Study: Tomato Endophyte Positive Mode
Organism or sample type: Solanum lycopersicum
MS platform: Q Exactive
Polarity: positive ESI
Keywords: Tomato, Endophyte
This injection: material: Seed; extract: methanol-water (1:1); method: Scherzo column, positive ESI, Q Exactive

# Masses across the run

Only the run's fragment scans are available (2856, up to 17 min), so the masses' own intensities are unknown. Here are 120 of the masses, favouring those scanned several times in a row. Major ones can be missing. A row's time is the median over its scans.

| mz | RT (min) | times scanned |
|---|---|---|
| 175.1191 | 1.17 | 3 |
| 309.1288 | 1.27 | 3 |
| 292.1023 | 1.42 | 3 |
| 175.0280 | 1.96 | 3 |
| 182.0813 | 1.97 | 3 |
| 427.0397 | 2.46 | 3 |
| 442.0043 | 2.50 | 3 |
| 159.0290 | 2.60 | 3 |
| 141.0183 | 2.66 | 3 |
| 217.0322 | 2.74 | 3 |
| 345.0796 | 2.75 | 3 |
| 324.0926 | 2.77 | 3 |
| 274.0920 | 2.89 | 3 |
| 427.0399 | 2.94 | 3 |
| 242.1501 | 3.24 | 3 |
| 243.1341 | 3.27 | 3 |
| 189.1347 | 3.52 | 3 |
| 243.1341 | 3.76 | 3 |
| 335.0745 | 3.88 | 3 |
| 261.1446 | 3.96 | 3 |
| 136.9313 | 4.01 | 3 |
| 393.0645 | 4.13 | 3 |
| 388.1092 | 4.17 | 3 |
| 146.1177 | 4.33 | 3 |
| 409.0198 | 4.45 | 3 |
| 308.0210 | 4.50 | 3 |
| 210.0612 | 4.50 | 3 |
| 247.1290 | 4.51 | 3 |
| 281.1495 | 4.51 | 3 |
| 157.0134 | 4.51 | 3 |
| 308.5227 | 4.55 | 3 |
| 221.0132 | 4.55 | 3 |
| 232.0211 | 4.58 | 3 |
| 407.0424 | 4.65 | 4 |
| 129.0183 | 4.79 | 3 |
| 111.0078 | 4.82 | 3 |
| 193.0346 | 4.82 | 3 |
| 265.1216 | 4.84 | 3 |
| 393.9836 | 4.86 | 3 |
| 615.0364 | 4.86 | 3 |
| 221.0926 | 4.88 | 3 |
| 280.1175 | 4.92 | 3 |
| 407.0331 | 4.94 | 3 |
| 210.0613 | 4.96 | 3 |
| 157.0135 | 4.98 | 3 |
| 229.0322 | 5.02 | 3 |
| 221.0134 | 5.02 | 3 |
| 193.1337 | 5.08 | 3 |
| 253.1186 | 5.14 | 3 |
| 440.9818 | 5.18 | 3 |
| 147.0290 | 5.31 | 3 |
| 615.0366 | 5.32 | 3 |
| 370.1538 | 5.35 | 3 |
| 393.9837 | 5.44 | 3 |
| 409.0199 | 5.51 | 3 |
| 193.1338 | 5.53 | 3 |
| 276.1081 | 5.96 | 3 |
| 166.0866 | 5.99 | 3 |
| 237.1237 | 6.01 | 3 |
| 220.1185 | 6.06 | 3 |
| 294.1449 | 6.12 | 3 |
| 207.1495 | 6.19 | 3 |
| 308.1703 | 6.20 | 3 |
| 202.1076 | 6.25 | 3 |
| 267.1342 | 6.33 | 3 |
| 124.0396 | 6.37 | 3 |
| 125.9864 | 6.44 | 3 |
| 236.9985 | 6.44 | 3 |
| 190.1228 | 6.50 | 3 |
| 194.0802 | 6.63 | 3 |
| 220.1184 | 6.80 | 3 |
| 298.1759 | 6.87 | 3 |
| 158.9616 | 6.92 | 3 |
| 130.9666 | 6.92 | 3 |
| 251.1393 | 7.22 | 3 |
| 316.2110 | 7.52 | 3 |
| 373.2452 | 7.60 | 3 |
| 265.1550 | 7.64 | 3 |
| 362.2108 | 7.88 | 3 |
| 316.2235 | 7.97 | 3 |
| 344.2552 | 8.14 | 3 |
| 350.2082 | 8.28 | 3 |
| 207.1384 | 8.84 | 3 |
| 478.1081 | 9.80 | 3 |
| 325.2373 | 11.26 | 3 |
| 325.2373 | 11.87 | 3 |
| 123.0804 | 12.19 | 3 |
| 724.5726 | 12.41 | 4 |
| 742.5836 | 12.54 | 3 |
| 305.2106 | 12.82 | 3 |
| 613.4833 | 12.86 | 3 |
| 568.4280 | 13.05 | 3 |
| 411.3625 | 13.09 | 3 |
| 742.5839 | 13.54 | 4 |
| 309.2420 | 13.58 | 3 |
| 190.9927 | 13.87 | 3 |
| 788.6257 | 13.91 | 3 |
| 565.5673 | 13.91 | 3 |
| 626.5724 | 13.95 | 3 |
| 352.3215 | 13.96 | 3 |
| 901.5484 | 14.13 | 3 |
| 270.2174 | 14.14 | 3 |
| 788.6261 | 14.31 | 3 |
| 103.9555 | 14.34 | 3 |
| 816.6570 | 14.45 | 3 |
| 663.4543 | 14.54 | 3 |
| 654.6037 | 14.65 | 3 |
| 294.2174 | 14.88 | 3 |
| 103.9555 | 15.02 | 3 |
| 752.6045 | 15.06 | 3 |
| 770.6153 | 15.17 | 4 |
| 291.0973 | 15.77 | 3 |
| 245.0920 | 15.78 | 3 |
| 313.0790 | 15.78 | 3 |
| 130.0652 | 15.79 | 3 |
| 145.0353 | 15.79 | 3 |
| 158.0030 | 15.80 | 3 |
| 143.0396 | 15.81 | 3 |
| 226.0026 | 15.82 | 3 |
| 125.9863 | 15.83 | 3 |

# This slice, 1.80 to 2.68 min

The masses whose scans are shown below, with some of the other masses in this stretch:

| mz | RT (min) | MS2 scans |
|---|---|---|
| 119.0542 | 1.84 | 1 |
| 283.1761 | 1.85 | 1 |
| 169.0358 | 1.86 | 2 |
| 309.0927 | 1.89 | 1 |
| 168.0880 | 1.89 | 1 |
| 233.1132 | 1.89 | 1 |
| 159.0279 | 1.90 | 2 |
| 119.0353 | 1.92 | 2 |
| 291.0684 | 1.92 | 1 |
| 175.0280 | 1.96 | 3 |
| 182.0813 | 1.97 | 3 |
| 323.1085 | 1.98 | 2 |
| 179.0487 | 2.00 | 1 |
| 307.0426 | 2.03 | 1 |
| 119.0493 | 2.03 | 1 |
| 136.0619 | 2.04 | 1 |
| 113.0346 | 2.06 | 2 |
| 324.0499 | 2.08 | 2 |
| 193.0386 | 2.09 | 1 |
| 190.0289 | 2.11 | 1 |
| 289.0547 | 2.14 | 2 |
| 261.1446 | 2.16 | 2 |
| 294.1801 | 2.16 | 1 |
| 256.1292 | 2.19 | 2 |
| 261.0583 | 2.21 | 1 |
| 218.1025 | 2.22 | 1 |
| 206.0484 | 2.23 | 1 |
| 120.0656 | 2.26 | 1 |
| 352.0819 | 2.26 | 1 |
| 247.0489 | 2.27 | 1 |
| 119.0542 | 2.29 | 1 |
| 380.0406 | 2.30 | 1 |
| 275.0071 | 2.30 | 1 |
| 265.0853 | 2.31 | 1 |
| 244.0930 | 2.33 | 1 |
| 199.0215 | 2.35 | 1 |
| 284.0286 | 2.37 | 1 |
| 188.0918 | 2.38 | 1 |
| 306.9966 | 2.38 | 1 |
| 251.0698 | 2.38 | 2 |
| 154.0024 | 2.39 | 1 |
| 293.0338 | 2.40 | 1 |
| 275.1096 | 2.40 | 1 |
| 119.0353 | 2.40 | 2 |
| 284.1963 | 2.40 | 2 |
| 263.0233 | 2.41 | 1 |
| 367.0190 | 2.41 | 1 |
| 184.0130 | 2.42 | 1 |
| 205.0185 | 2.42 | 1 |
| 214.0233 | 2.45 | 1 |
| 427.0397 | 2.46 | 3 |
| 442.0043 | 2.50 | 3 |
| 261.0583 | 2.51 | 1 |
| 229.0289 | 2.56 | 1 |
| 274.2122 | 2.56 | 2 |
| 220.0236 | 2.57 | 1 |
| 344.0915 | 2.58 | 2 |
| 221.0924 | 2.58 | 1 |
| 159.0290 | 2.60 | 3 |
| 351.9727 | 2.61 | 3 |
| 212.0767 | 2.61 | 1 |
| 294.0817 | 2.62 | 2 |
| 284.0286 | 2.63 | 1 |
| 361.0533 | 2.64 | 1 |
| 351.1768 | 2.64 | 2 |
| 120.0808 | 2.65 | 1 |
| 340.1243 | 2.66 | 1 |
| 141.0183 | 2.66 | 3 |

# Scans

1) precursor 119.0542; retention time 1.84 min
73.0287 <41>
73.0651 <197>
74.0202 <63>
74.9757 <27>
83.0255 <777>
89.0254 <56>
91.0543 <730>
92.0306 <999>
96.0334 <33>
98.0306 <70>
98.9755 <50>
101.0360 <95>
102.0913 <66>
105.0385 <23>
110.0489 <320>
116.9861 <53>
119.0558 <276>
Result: Fragments with one fitting formula: 73.0651 C4H9O+. No confident formula. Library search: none.

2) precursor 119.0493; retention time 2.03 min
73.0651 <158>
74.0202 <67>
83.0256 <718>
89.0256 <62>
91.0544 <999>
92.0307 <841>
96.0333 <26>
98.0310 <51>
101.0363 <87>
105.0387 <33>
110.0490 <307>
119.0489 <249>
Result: Ion formula C8H7O+; adduct and structure open.

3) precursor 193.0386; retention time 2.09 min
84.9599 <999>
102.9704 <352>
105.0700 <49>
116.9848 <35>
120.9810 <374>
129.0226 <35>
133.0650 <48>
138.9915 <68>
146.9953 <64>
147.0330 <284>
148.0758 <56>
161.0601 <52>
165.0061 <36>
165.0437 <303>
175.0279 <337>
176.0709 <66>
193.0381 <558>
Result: Probably not a sample metabolite as such: calcium adduct ion, CaC5H13O5+. Estimated probability 0.79.

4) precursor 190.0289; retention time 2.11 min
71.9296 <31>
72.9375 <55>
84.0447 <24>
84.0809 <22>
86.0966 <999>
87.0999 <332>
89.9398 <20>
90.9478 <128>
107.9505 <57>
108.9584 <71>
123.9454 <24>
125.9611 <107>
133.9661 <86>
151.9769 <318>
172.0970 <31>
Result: Probably not a sample metabolite as such: iron adduct ion, FeC6H14O3+. Estimated probability 0.96.

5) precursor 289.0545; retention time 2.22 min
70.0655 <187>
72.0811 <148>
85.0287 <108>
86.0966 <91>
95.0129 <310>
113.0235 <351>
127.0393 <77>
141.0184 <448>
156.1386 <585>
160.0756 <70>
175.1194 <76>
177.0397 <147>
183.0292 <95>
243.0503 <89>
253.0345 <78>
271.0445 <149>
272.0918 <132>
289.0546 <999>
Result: Losses from the precursor: H2O to 271.0445, 2 H2O to 253.0345, CH2O2 to 243.0503, C6H8O6 to 113.0235. Fragments with one fitting formula: 127.0393 C6H7O3+, 113.0235 C5H5O3+, 95.0129 C5H3O2+, 86.0966 C5H12N+, 85.0287 C4H5O2+, 72.0811 C4H10N+, 70.0655 C4H8N+. No confident formula. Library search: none.

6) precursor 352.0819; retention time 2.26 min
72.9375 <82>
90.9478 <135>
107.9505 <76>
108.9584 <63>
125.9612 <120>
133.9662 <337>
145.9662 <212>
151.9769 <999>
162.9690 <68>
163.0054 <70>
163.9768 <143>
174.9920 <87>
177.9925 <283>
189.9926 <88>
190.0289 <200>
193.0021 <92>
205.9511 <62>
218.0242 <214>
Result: Probably not a sample metabolite as such: iron adduct ion, FeC12H24O8+. Estimated probability 0.87.

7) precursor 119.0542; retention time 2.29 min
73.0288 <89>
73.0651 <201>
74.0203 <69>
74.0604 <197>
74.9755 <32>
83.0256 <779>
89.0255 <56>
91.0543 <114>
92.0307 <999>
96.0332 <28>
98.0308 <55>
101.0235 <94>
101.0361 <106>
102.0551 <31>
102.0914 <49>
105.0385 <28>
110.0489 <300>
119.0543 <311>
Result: Fragments with one fitting formula: 73.0651 C4H9O+. No confident formula. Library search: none.

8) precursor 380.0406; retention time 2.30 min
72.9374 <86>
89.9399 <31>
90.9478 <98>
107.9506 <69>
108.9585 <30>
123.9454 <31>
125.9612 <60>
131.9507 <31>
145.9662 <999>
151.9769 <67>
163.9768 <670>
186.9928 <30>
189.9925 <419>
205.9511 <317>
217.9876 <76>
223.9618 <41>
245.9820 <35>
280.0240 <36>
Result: Reads as inorganic or metal-containing ion. Estimated probability 0.80.

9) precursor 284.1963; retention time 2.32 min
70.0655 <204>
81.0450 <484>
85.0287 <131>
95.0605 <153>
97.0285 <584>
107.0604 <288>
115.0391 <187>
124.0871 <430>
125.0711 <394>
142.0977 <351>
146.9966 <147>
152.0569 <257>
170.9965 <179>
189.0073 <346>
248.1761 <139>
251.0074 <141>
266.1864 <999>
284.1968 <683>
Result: Ion C14H26N3O3+, likely [M+H]+ of C14H25N3O3; structure open. This scan alone may not settle the call. Estimated probability 0.79.
Peak formulas, by exact mass: 284.1968: C14H26N3O3+ (precursor); 266.1864: C14H24N3O2+ loss of H2O; 248.1761: C14H22N3O+ loss of 2 H2O; 142.0977: C6H12N3O+; 125.0711: C6H9N2O+; 124.0871: C6H10N3+; 115.0391: C5H7O3+; 107.0604: C6H7N2+; 97.0285: C5H5O2+; 95.0605: C5H7N2+; 85.0287: C4H5O2+; 81.0450: C4H5N2+; 70.0655: C4H8N+

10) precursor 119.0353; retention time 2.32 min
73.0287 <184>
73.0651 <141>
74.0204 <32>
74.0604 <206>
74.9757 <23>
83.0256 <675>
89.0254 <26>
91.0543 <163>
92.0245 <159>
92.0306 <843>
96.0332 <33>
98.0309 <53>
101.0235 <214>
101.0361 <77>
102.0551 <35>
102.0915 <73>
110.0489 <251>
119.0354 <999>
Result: Ion formula C5H3N4+; adduct and structure open. This scan alone may not settle the call.

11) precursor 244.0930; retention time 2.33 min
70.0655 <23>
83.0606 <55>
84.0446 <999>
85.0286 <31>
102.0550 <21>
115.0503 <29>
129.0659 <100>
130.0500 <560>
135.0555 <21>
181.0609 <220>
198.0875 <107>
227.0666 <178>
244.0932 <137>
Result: [M+H]+ of C9H13N3O5, probably gamma-Glutamyl-beta-cyanoalanine, N#CCC(NC(=O)CCC(N)C(=O)O)C(=O)O. Estimated probability 0.74.
Ranked candidates for C9H13N3O5 [M+H]+: gamma-Glutamyl-beta-cyanoalanine, N#CCC(NC(=O)CCC(N)C(=O)O)C(=O)O: 0.74; something else: 0.26
Peak formulas, by exact mass: 244.0932: C9H14N3O5+ (precursor); 227.0666: C9H11N2O5+ loss of NH3; 198.0875: C8H12N3O3+ loss of CH2O2; 181.0609: C8H9N2O3+ loss of CH5NO2; 130.0500: C5H8NO3+ (*C(=O)CCC(N)C(=O)O); 129.0659: C5H9N2O2+; 84.0446: C4H6NO+; 83.0606: C4H7N2+

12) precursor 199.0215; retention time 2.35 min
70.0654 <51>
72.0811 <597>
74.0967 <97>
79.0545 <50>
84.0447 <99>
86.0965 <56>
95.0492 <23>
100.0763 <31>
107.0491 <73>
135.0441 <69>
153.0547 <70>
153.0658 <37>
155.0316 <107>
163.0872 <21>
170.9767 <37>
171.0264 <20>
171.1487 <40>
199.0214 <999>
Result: Ion C6H8NaO6+, likely [M+Na]+ of C6H8O6; structure open.

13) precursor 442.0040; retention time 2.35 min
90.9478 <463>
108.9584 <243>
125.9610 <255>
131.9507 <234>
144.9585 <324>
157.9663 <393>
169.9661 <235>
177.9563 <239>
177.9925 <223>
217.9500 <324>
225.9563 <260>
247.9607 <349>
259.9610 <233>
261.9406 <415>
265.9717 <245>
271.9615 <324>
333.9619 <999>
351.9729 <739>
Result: Reads as inorganic or metal-containing ion. Estimated probability 0.80.

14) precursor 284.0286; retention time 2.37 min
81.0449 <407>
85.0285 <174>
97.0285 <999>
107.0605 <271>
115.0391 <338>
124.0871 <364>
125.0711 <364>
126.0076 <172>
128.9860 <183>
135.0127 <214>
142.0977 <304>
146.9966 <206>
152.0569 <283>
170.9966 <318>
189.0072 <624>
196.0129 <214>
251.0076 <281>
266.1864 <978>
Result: Fragments with one fitting formula: 97.0285 C5H5O2+, 81.0449 C4H5N2+. No confident formula. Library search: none.

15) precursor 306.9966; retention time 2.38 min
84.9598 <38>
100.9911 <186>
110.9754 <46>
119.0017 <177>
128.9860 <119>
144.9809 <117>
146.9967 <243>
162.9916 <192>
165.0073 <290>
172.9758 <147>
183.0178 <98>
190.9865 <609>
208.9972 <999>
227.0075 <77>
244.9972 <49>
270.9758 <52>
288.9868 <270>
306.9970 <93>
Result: Probably not a sample metabolite as such: calcium adduct ion, CaC8H11O10+. Estimated probability 0.92.

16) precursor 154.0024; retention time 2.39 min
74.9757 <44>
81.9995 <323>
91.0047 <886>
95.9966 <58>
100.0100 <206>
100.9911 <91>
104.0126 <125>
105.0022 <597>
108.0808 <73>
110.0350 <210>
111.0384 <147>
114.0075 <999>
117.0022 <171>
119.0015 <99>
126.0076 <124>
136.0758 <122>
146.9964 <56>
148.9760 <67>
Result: Losses from the precursor: CO to 126.0076. No confident formula. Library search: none.

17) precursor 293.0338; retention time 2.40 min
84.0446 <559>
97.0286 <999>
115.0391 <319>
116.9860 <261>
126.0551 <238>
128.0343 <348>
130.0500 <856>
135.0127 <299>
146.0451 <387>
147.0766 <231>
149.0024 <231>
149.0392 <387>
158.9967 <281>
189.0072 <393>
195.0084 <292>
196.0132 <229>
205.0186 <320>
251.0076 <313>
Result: Fragments with one fitting formula: 128.0343 C5H6NO3+, 115.0391 C5H7O3+, 97.0286 C5H5O2+, 84.0446 C4H6NO+. No confident formula. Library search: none.

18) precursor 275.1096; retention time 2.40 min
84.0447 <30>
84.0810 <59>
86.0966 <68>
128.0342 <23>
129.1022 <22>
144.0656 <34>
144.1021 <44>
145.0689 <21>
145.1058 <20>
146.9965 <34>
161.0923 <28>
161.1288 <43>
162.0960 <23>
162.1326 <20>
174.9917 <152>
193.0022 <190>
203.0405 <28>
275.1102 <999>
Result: Fragments with one fitting formula: 144.1021 C7H14NO2+, 144.0656 C6H10NO3+, 128.0342 C5H6NO3+, 86.0966 C5H12N+. No confident formula. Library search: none.

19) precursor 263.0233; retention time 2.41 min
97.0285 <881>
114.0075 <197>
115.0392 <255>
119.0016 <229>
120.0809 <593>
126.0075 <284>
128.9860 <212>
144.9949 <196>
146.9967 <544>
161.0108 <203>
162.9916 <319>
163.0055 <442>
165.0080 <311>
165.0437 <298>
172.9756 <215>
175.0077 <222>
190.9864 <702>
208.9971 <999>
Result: Probably not a sample metabolite as such: calcium adduct ion, CaC12H10NO2Na+. Estimated probability 0.56.

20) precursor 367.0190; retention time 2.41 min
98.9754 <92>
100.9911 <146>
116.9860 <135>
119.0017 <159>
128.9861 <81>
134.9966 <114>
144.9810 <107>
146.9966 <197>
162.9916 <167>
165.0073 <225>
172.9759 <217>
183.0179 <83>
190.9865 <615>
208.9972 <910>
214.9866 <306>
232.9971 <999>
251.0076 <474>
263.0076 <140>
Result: Reads as metal adduct ion. Estimated probability 0.74.

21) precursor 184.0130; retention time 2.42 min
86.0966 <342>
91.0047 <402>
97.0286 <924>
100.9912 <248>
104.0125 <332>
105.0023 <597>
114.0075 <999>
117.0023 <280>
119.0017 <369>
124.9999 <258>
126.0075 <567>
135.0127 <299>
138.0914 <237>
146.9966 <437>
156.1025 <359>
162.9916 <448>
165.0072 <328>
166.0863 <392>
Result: No confident formula. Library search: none.

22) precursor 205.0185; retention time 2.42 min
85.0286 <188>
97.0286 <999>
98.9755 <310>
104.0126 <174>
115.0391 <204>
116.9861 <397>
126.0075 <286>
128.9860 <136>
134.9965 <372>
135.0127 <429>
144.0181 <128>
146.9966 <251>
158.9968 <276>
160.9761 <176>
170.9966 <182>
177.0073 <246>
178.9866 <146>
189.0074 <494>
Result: Fragments with one fitting formula: 115.0391 C5H7O3+, 97.0286 C5H5O2+, 85.0286 C4H5O2+. No confident formula. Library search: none.

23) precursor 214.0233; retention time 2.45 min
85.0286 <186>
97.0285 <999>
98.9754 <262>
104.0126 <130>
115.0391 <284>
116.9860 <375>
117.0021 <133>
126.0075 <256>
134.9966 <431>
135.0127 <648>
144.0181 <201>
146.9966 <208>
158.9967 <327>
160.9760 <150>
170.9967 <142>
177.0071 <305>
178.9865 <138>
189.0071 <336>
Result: Losses from the precursor: H2O + NH3 to 178.9865. No confident formula. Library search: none.

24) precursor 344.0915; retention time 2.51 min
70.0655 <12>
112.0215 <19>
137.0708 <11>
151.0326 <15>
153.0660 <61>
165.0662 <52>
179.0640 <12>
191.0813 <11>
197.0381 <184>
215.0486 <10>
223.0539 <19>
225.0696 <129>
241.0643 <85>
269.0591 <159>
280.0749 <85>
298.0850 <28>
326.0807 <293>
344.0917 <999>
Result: Ion C13H18N3O6S+, likely [M+H]+ of C13H17N3O6S; structure open. Estimated probability 0.72.
Peak formulas, by exact mass: 344.0917: C13H18N3O6S+ (precursor); 326.0807: C13H16N3O5S+ loss of H2O; 298.0850: C12H16N3O4S+ loss of CH2O2; 280.0749: C12H14N3O3S+ loss of CH2O2 + H2O; 269.0591: C11H13N2O4S+ loss of C2H5NO2; 241.0643: C10H13N2O3S+; 225.0696: C10H13N2O2S+; 223.0539: C10H11N2O2S+; 197.0381: C8H9N2O2S+; 165.0662: C8H9N2O2+; 153.0660: C7H9N2O2+; 151.0326: C7H7N2S+; 112.0215: C5H6NS+; 70.0655: C4H8N+

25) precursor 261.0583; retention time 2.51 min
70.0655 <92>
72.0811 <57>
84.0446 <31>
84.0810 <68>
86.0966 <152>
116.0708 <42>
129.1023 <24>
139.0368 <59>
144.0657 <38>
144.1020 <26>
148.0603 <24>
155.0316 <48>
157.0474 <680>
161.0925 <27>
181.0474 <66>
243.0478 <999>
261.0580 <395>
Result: Losses from the precursor: H2O to 243.0478. Fragments with one fitting formula: 70.0655 C4H8N+. No confident formula. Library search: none.

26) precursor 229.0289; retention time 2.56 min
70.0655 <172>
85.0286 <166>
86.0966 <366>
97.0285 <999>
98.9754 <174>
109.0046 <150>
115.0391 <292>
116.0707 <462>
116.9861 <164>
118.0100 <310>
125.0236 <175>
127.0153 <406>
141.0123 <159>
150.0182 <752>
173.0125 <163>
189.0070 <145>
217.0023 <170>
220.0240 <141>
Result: Fragments with one fitting formula: 125.0236 C6H5O3+, 115.0391 C5H7O3+, 97.0285 C5H5O2+, 85.0286 C4H5O2+, 70.0655 C4H8N+. No confident formula. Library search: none.

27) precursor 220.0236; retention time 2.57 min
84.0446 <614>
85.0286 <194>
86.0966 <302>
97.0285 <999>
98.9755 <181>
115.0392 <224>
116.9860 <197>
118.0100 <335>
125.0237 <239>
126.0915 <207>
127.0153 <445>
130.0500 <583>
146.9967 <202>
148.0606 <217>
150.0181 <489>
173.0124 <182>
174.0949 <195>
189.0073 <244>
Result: Fragments with one fitting formula: 125.0237 C6H5O3+, 97.0285 C5H5O2+, 85.0286 C4H5O2+, 84.0446 C4H6NO+. No confident formula. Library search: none.

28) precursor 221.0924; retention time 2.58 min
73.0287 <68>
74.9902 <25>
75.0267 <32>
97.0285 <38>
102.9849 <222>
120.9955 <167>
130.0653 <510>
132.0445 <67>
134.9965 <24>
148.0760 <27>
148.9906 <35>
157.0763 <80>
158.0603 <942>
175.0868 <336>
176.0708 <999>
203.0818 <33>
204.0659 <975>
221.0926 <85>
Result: [M+H]+ of C11H12N2O3; best candidate, uncertain: Oxindolylalanine, NC(CC1C(=O)Nc2ccccc21)C(=O)O. Estimated probability 0.59.
Ranked candidates for C11H12N2O3 [M+H]+: Oxindolylalanine, NC(CC1C(=O)Nc2ccccc21)C(=O)O: 0.59; 2-amino-3-(5-hydroxy-1H-indol-4-yl)propanoic acid, NC(Cc1c(O)ccc2[nH]ccc12)C(=O)O: 0.04; 3-(4-oxo-2,3-dihydro-1H-quinazolin-2-yl)propanoic acid, O=C(O)CCC1NC(=O)c2ccccc2N1: 0.03; something else: 0.34
Peak formulas, by exact mass: 221.0926: C11H13N2O3+ (precursor); 204.0659: C11H10NO3+ loss of NH3; 176.0708: C10H10NO2+ loss of CH3NO; 175.0868: C10H11N2O+ loss of CH2O2; 158.0603: C10H8NO+ loss of CH5NO2; 157.0763: C10H9N2+ loss of CH2O2 + H2O; 132.0445: C8H6NO+ loss of C3H7NO2; 130.0653: C9H8N+ loss of C2H5NO3; 73.0287: C3H5O2+

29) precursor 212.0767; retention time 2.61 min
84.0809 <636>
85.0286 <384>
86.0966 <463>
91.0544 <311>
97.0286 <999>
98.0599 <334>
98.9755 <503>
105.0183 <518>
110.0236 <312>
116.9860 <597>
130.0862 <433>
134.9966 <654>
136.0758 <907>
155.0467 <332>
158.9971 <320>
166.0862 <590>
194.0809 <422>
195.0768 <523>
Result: Ion formula C6H14NO7+; adduct and structure open. Another ion of the same compound would help confirm this. Much of the strong signal is not assigned to this ion.

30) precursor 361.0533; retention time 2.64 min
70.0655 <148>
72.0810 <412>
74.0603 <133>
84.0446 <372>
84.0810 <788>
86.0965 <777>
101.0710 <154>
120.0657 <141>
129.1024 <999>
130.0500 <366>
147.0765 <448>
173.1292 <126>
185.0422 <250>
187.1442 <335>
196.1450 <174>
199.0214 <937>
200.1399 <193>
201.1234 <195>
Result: Fragments with one fitting formula: 147.0765 C5H11N2O3+, 130.0500 C5H8NO3+, 129.1024 C6H13N2O+, 120.0657 C4H10NO3+, 101.0710 C4H9N2O+, 86.0965 C5H12N+, 84.0810 C5H10N+, 84.0446 C4H6NO+, 74.0603 C3H8NO+, 72.0810 C4H10N+, 70.0655 C4H8N+. No confident formula. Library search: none.

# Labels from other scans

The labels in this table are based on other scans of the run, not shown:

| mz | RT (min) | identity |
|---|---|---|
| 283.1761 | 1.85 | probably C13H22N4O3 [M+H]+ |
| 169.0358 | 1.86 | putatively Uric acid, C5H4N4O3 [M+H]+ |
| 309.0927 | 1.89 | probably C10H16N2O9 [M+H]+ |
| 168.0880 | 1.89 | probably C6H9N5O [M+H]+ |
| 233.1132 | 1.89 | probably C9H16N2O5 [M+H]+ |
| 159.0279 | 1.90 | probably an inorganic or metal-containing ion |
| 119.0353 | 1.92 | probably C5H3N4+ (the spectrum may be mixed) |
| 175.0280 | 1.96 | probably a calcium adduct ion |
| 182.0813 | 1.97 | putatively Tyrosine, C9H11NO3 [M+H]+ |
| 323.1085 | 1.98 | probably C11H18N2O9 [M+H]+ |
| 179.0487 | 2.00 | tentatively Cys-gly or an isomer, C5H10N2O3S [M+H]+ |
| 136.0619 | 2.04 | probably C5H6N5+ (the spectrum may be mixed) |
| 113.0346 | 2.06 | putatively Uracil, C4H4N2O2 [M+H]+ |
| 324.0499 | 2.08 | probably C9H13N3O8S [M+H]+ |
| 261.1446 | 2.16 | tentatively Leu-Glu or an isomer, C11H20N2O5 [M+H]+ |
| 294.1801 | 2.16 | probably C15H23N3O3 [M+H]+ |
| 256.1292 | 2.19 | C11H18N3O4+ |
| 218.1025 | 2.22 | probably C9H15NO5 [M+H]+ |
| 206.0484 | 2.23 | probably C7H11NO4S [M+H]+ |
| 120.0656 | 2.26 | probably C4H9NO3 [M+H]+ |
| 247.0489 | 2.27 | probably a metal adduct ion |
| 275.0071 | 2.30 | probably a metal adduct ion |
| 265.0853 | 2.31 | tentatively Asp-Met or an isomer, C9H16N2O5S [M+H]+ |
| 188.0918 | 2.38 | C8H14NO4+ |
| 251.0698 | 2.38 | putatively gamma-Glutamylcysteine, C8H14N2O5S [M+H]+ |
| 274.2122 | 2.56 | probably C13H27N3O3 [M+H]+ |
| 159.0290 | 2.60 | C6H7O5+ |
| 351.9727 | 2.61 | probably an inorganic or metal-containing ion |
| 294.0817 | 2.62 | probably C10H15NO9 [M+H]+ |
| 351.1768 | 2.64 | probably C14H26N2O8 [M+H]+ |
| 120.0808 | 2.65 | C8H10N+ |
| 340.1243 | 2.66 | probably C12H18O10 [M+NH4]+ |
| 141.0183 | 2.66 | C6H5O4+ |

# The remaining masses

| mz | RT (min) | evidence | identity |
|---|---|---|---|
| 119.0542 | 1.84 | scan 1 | unlabelled |
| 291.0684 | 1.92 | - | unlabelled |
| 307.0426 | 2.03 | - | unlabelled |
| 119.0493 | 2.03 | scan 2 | probably C8H7O+ |
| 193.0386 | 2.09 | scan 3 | probably a calcium adduct ion |
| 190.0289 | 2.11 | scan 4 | probably an iron adduct ion |
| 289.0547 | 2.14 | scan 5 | unlabelled |
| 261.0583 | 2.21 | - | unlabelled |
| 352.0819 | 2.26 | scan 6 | probably an iron adduct ion |
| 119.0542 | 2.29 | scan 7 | unlabelled |
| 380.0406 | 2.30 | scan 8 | probably an inorganic or metal-containing ion |
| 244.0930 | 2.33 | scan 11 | likely gamma-Glutamyl-beta-cyanoalanine, C9H13N3O5 [M+H]+ |
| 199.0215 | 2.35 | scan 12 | probably C6H8O6 [M+Na]+ |
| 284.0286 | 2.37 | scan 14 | unlabelled |
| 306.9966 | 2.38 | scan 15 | probably a calcium adduct ion |
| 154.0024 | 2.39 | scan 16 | unlabelled |
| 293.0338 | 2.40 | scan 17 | unlabelled |
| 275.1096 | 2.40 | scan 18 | unlabelled |
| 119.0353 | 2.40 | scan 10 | probably C5H3N4+ |
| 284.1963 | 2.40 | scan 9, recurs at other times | probably C14H25N3O3 [M+H]+ (perhaps background, or a peak's tail) |
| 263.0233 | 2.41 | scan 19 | probably a calcium adduct ion |
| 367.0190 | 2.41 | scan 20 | probably a metal adduct ion |
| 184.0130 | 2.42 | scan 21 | unlabelled |
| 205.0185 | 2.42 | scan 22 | unlabelled |
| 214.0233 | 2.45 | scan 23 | unlabelled |
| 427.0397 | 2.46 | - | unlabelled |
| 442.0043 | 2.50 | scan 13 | probably an inorganic or metal-containing ion |
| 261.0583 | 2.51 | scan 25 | unlabelled |
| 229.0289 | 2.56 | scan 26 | unlabelled |
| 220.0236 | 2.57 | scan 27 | unlabelled |
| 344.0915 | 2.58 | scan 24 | probably C13H17N3O6S [M+H]+ |
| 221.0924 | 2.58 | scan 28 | tentatively Oxindolylalanine, C11H12N2O3 [M+H]+ |
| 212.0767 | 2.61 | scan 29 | probably C6H14NO7+ (the spectrum may be mixed) |
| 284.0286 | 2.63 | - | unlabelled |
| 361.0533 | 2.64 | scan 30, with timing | probably [M+K]+ of the molecule that gives 340.1243 (C12H18O10) |

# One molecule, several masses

- At 2.66 min, 2 masses probably come from one molecule, C12H18O10: 340.1243 [M+NH4]+ and 361.0533 [M+K]+.